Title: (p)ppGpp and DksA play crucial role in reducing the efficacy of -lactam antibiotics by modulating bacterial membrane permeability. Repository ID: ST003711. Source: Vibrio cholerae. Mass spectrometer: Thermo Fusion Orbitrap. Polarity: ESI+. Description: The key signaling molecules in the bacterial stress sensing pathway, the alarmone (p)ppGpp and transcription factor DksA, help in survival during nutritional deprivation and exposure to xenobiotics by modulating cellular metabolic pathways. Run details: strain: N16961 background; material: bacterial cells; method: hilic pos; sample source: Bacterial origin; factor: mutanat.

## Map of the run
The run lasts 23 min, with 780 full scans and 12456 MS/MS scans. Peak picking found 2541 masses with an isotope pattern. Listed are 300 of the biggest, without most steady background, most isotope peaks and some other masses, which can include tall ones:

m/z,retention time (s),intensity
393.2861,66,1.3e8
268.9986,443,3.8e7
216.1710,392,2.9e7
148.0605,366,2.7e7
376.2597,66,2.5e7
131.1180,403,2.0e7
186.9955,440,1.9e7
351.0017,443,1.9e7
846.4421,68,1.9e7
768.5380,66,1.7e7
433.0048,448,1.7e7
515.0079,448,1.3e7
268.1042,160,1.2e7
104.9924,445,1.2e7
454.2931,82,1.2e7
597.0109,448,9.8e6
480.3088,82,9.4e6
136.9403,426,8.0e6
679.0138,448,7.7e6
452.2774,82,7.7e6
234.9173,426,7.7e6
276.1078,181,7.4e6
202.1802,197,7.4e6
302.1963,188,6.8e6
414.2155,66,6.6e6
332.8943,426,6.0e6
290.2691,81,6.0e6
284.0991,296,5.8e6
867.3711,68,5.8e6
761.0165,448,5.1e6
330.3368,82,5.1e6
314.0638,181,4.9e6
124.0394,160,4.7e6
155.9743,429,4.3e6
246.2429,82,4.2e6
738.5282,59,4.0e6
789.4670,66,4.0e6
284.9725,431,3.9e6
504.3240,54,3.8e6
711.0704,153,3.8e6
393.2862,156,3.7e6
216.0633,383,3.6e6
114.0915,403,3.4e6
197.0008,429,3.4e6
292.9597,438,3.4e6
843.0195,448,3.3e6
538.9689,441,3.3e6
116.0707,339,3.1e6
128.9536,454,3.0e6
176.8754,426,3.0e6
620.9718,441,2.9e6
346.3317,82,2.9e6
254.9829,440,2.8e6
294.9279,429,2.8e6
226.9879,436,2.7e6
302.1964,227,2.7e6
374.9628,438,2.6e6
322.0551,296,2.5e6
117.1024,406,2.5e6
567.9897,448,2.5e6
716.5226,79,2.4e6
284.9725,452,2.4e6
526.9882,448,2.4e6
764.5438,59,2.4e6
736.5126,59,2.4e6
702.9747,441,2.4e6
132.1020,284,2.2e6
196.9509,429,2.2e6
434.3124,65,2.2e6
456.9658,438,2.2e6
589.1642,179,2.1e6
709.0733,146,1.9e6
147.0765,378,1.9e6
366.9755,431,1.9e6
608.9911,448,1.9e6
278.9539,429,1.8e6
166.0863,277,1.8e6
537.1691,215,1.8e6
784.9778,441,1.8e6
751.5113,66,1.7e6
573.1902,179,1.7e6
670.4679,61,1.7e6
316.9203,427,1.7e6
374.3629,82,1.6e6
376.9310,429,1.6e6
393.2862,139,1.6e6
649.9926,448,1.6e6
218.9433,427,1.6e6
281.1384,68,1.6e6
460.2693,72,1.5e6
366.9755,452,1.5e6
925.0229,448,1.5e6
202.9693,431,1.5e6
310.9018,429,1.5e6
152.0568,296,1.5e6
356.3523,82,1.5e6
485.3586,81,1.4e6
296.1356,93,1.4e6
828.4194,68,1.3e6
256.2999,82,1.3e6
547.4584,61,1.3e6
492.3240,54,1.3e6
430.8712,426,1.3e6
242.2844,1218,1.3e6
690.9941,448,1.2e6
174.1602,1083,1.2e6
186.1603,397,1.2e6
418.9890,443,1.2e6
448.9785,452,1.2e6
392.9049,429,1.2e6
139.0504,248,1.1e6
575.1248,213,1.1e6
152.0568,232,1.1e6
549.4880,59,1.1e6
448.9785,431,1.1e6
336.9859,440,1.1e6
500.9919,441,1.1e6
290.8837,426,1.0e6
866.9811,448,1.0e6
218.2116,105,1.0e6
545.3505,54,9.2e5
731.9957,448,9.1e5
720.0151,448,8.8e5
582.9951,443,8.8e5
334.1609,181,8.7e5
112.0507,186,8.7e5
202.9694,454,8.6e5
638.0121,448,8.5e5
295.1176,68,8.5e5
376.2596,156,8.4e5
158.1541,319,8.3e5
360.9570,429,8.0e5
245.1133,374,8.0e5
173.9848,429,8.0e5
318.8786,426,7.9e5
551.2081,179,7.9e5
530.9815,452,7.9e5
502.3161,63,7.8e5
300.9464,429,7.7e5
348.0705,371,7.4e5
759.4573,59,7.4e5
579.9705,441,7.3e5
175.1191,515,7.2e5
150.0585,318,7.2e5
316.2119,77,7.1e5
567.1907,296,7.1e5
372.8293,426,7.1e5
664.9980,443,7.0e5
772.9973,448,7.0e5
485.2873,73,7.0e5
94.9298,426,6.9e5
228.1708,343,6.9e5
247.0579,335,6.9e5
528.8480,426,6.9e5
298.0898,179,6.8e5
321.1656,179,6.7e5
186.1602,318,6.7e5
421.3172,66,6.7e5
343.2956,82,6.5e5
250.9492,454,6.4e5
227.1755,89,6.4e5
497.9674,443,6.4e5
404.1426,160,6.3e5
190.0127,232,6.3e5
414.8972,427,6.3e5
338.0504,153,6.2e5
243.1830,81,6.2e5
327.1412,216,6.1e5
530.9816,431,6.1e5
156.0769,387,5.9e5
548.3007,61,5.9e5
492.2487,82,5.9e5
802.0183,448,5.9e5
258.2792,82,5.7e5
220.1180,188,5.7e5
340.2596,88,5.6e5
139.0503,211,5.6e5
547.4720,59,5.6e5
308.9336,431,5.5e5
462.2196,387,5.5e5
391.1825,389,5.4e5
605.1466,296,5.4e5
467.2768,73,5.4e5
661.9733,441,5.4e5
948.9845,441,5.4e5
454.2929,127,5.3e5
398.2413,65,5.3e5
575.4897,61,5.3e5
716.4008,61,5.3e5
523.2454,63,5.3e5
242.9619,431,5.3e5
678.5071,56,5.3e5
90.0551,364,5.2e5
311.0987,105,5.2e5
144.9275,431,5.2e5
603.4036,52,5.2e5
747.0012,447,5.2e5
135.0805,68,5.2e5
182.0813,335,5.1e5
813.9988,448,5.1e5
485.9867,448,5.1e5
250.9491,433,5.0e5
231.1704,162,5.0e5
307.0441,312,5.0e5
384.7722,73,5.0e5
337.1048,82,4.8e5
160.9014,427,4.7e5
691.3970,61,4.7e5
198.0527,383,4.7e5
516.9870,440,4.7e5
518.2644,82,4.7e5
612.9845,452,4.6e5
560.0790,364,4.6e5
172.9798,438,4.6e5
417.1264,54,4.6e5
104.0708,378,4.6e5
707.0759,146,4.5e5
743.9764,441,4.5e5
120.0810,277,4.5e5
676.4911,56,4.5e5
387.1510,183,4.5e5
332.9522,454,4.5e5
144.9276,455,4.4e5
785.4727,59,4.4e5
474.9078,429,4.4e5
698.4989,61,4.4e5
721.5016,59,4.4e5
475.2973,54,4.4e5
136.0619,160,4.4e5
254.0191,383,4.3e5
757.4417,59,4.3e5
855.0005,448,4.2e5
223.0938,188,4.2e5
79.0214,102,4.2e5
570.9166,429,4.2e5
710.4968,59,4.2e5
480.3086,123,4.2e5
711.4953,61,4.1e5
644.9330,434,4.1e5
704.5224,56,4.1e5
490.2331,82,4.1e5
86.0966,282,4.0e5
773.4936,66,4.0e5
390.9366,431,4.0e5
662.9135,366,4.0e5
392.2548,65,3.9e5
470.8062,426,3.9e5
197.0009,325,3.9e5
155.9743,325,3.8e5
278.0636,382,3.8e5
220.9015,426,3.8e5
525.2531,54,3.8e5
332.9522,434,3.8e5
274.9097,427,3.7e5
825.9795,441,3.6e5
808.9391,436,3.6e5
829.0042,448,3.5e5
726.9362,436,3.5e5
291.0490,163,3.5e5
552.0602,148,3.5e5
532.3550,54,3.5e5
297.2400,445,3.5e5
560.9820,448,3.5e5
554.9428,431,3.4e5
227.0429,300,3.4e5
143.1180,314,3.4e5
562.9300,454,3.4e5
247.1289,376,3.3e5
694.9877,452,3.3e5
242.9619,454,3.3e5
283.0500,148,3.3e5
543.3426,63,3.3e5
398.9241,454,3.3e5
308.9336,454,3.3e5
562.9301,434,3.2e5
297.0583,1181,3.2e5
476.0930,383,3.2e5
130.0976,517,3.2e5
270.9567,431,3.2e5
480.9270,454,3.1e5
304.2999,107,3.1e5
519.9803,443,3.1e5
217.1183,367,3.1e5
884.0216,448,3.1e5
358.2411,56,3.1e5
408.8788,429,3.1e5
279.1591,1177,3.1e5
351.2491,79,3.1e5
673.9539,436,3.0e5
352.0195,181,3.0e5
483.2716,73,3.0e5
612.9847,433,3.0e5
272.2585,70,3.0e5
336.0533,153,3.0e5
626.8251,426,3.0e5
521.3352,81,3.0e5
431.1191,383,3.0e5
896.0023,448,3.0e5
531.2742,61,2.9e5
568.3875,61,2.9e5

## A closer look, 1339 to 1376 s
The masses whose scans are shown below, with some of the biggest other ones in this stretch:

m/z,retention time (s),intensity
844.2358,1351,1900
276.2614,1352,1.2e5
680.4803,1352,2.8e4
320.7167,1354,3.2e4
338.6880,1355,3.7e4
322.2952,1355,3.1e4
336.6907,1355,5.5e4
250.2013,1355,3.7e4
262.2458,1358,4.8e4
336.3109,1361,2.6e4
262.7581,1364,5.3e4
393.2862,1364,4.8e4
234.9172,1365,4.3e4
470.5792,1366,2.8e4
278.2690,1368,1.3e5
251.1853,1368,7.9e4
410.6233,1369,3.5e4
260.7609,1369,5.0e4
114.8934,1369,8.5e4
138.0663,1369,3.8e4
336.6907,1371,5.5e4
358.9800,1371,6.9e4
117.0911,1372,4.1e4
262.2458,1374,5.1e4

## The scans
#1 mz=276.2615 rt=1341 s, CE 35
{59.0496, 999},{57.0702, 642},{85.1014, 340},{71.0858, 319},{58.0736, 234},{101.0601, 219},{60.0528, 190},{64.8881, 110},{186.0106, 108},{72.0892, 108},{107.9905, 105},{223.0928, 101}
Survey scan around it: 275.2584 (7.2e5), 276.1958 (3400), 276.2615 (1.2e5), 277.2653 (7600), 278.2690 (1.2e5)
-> Likely formula C16H34O3 ([M+H]+, ion C16H35O3+). The selected precursor is its M+1 isotope peak. Confidence 0.92.

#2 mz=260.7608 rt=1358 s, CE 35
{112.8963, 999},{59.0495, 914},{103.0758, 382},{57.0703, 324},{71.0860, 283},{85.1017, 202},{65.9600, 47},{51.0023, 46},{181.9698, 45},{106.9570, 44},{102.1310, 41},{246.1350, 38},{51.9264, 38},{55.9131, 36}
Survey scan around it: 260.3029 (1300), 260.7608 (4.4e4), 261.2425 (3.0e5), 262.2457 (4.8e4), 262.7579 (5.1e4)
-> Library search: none. No confident formula. The spectrum may be mixed.

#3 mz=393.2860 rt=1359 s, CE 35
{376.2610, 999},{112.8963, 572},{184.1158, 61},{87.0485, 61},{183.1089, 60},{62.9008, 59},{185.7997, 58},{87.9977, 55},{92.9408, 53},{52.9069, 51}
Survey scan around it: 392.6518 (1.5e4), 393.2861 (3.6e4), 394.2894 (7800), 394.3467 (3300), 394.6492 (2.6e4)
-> [M+NH4]+ of C21H33N3O3; best candidate, uncertain: CC(C)(C)C(=O)Nc1cc(NC(=O)C(C)(C)C)cc(NC(=O)C(C)(C)C)c1. Confidence 0.56. Class: Benzene and substituted derivatives. This scan alone may not settle the call.
Candidates for C21H33N3O3 [M+NH4]+, with the chance of each: CC(C)(C)C(=O)Nc1cc(NC(=O)C(C)(C)C)cc(NC(=O)C(C)(C)C)c1 56%; not listed 44%
Peaks: 376.2610 C21H34N3O3+ (loss of NH3)

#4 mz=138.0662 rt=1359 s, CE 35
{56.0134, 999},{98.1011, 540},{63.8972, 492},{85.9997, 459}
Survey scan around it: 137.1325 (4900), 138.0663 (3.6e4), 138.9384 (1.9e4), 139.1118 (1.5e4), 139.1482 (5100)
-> [M+H]+ of C6H7N3O; best candidate, uncertain: 3-methyl-4,5-dihydropyrrolo[3,4-d]imidazol-6-one, Cn1cnc2c1CNC2=O. Much of the strong signal is not assigned to this ion.

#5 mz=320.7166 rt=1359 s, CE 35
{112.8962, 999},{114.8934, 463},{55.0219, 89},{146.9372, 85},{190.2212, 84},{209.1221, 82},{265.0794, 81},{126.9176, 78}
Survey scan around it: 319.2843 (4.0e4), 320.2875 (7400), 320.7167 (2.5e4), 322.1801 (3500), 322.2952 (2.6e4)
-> Reads as inorganic or metal-containing ion. Confidence 0.65.

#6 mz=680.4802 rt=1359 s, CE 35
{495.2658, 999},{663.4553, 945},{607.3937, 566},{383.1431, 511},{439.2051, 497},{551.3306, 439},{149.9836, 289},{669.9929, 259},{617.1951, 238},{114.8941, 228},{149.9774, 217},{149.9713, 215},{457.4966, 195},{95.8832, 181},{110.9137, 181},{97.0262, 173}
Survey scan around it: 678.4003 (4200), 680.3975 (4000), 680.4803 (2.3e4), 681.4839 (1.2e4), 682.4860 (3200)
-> Likely formula C42H63O4P ([M+NH4]+, ion C42H67NO4P+).

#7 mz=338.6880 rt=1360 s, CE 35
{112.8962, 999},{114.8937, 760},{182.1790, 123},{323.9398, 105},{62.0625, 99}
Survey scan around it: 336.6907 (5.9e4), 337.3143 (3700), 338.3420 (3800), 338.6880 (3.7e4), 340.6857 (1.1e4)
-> Reads as inorganic or metal-containing ion. Confidence 0.65.

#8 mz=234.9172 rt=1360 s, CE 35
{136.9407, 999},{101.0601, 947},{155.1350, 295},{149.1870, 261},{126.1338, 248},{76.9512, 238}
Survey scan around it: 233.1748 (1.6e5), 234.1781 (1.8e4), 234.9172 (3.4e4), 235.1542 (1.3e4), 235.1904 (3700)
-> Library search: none. No confident formula. Losses from the precursor: H3PO4 to 136.9407. The spectrum may be mixed.

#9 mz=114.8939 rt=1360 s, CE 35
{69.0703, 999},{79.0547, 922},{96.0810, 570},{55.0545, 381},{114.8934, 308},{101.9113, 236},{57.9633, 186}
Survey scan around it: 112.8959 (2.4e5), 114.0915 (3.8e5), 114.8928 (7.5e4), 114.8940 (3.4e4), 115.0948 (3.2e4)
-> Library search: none. No confident formula.

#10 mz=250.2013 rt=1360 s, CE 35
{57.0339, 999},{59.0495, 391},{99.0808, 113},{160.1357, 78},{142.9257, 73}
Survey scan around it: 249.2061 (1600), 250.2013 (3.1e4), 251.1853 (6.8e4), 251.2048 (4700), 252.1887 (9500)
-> Tentative composition C12H28NO4+. Confidence 0.64.
Peaks: 57.0339 C3H5O+; 59.0495 C3H7O+; 99.0808 C6H11O+

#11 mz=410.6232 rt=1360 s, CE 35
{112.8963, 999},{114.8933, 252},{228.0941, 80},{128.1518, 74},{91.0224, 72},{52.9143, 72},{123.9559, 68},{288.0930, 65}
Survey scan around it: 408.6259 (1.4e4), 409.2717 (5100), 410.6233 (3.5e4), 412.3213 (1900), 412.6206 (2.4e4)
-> Reads as inorganic or metal-containing ion. Confidence 0.65.

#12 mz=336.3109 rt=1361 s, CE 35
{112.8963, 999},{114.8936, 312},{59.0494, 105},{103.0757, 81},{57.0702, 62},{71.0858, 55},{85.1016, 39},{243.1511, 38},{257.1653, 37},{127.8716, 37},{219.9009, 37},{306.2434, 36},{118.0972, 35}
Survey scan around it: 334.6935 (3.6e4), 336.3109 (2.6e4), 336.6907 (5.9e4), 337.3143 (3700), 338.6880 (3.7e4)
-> Tentative composition C18H42NO4+. Much of the strong signal is not assigned to this ion. The spectrum may be mixed.

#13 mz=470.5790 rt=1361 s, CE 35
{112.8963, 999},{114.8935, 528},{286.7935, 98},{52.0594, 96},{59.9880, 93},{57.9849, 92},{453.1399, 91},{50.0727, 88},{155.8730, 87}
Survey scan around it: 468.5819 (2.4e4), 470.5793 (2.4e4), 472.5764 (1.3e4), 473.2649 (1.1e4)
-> Reads as inorganic or metal-containing ion. Confidence 0.65.

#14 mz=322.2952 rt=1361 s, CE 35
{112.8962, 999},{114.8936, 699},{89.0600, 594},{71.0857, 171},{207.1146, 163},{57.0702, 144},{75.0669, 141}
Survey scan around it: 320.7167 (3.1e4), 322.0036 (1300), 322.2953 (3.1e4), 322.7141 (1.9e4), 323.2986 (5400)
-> Tentative composition C17H40NO4+. Much of the strong signal is not assigned to this ion.

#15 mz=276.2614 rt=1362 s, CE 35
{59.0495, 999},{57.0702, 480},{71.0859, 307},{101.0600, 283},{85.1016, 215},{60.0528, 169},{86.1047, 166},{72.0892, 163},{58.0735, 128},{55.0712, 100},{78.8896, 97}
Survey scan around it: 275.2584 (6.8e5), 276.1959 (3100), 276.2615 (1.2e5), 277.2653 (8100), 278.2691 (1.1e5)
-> Likely formula C16H34O3 ([M+H]+, ion C16H35O3+). The selected precursor is its M+1 isotope peak. Confidence 0.91.

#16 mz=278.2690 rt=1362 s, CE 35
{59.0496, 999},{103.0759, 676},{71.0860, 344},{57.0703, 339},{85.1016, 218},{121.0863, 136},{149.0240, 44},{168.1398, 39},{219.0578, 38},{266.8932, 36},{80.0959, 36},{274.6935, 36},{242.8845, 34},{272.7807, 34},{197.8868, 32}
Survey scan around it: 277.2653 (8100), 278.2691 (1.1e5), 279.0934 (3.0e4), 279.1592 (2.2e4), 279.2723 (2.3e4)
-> [M+NH4]+ of C15H32O3; a weak lead is 1-[2-(2-methoxyethoxy)ethoxy]decane, CCCCCCCCCCOCCOCCOC or something close to it. Confidence 0.52. Class: Organooxygen compounds.
Peaks: 57.0703 C4H9+; 59.0496 C3H7O+; 71.0860 C5H11+; 85.1016 C6H13+; 103.0759 C5H11O2+; 121.0863 C5H13O3+

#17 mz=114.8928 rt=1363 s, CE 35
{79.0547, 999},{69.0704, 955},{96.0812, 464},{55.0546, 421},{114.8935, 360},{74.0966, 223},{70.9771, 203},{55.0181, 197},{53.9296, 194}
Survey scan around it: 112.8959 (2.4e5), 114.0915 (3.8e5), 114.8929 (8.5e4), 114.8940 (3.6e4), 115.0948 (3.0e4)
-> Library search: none. No confident formula.

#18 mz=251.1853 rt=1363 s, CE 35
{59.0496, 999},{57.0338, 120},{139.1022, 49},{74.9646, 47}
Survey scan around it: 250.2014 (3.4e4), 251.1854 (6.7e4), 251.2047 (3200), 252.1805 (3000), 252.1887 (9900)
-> [M+H]+ of C12H26O5; best candidate, uncertain: Tetrapropylene glycol, CC(O)COC(C)COC(C)COC(C)CO. Confidence 0.56. Class: Organooxygen compounds.
Candidates for C12H26O5 [M+H]+, with the chance of each: Tetrapropylene glycol, CC(O)COC(C)COC(C)COC(C)CO 56%; CC(O)COC(C)COCC(C)OCC(C)O 10%; CCC(O)OC(C)COCC(C)OC(O)CC 6%; not listed 28%
Peaks: 57.0338 C3H5O+; 59.0496 C3H7O+

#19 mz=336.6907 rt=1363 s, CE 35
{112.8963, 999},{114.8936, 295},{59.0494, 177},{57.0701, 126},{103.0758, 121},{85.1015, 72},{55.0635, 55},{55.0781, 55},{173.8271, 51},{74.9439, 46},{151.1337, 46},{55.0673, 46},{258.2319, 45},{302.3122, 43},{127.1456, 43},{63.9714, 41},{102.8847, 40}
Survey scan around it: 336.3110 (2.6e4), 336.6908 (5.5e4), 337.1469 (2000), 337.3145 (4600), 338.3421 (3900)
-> Reads as inorganic or metal-containing ion. Confidence 0.80.

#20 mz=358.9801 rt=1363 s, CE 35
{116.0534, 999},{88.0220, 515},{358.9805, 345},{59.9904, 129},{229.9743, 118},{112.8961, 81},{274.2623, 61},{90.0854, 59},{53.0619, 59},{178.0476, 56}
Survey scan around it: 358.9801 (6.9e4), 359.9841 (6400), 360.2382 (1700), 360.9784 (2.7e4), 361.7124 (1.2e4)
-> Probably not a sample metabolite as such: aluminium adduct ion, AlC15H8O7S+. Confidence 0.62.

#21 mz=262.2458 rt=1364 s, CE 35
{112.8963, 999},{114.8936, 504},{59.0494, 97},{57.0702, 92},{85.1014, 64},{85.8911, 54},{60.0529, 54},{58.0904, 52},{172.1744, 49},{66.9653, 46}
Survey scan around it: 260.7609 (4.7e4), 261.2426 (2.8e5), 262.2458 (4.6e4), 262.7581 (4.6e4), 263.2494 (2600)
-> The ion is C15H33O3+. The selected precursor is its M+1 isotope peak.

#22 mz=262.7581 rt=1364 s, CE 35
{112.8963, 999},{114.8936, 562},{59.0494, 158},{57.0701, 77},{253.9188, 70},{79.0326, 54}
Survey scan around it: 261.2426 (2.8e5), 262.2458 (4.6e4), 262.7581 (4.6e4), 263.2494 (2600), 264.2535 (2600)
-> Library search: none. No confident formula. The spectrum may be mixed.

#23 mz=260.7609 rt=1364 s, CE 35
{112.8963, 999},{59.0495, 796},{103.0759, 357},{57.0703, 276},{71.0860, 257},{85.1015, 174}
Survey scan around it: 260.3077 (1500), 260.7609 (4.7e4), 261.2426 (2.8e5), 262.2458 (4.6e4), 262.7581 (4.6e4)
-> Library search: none. No confident formula. The spectrum may be mixed.

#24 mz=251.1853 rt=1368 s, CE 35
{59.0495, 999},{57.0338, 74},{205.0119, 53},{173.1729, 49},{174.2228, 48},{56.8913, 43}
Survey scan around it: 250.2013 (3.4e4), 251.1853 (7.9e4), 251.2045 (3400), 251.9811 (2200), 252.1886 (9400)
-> [M+H]+ of C12H26O5; best candidate, uncertain: Tetrapropylene glycol, CC(O)COC(C)COC(C)COC(C)CO. Confidence 0.65. Class: Organooxygen compounds.
Candidates for C12H26O5 [M+H]+, with the chance of each: Tetrapropylene glycol, CC(O)COC(C)COC(C)COC(C)CO 65%; CC(O)COC(C)COCC(C)OCC(C)O 7%; CCC(O)OC(C)COCC(C)OC(O)CC 4%; not listed 24%
Peaks: 57.0338 C3H5O+; 59.0495 C3H7O+

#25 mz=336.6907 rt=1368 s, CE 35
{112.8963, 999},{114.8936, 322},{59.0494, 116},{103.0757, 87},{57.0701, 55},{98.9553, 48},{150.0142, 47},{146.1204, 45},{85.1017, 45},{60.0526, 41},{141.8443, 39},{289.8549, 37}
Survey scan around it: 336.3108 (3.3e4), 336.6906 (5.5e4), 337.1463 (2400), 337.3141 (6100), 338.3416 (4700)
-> Reads as inorganic or metal-containing ion. Confidence 0.80.

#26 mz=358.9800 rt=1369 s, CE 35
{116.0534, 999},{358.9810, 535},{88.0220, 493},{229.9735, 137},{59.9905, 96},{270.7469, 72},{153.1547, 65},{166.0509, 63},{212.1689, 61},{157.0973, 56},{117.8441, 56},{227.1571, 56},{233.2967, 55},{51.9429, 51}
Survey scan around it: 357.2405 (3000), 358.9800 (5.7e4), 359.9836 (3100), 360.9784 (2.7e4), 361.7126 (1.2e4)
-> Probably not a sample metabolite as such: aluminium adduct ion, AlC15H8O7S+. Confidence 0.62.

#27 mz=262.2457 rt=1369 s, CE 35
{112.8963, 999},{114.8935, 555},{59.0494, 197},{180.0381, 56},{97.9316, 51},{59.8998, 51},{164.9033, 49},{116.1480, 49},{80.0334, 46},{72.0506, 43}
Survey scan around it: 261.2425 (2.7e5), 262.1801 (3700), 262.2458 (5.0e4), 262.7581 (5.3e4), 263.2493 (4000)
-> The ion is C15H33O3+. The selected precursor is its M+1 isotope peak. The spectrum may be mixed.

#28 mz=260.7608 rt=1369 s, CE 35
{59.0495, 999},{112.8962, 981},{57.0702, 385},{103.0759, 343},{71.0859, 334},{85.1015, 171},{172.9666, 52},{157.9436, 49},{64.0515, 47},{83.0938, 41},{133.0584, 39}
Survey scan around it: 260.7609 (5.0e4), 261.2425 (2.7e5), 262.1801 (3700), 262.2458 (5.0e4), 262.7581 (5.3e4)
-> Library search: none. No confident formula. The spectrum may be mixed.

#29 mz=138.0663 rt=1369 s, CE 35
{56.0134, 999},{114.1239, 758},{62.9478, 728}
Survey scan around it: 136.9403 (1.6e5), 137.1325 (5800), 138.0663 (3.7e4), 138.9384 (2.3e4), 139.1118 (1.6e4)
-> The ion is C6H8N3O+.

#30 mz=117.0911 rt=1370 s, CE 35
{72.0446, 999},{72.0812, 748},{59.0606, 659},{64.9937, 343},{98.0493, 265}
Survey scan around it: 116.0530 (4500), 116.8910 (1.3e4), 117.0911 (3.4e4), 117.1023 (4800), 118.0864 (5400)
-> The ion is C6H13O2+. Possibly formed in the source. Much of the strong signal is not assigned to this ion.

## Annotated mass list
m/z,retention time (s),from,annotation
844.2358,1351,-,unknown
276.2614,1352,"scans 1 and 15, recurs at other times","perhaps an isotope peak of C16H35O3+ (perhaps background, or a peak's tail)"
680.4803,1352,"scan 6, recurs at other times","probably C42H63O4P [M+NH4]+ (perhaps background, or a peak's tail)"
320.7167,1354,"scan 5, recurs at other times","probably an inorganic or metal-containing ion (perhaps background, or a peak's tail)"
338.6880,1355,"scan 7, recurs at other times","probably an inorganic or metal-containing ion (perhaps background, or a peak's tail)"
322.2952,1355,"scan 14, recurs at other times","tentatively C17H40NO4+ (the spectrum may be mixed) (perhaps background, or a peak's tail)"
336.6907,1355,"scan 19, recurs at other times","probably an inorganic or metal-containing ion (perhaps background, or a peak's tail)"
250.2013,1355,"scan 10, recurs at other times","tentatively C12H28NO4+ (perhaps background, or a peak's tail)"
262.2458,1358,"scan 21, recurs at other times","perhaps an isotope peak of C15H33O3+ (perhaps background, or a peak's tail)"
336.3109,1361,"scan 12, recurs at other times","tentatively C18H42NO4+ (the spectrum may be mixed) (perhaps background, or a peak's tail)"
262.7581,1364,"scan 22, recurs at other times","unknown (perhaps background, or a peak's tail)"
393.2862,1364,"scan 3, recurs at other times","tentatively CC(C)(C)C(=O)Nc1cc(NC(=O)C(C)(C)C)cc(NC(=O)C(C)(C)C)c1, C21H33N3O3 [M+NH4]+, usually a lab contaminant (perhaps background, or a peak's tail)"
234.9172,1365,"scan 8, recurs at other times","unknown (perhaps background, or a peak's tail)"
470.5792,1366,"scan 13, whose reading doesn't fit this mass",unknown
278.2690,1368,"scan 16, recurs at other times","tentatively 1-[2-(2-methoxyethoxy)ethoxy]decane or an isomer, C15H32O3 [M+NH4]+, usually a lab contaminant (perhaps background, or a peak's tail)"
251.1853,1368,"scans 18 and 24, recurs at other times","tentatively Tetrapropylene glycol, C12H26O5 [M+H]+, usually a lab contaminant (perhaps background, or a peak's tail)"
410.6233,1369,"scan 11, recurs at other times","probably an inorganic or metal-containing ion (perhaps background, or a peak's tail)"
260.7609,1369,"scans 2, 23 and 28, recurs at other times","unknown (perhaps background, or a peak's tail)"
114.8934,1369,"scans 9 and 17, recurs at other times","unknown (perhaps background, or a peak's tail)"
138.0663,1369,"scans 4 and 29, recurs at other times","tentatively 3-methyl-4,5-dihydropyrrolo[3,4-d]imidazol-6-one, C6H7N3O [M+H]+ (the spectrum may be mixed) (perhaps background, or a peak's tail)"
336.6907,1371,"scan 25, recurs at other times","probably an inorganic or metal-containing ion (perhaps background, or a peak's tail)"
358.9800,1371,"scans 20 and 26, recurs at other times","probably an aluminium adduct ion (perhaps background, or a peak's tail)"
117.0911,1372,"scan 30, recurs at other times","probably C6H13O2+ (the spectrum may be mixed) (perhaps background, or a peak's tail)"
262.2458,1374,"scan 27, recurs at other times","perhaps an isotope peak of C15H33O3+ (perhaps background, or a peak's tail)"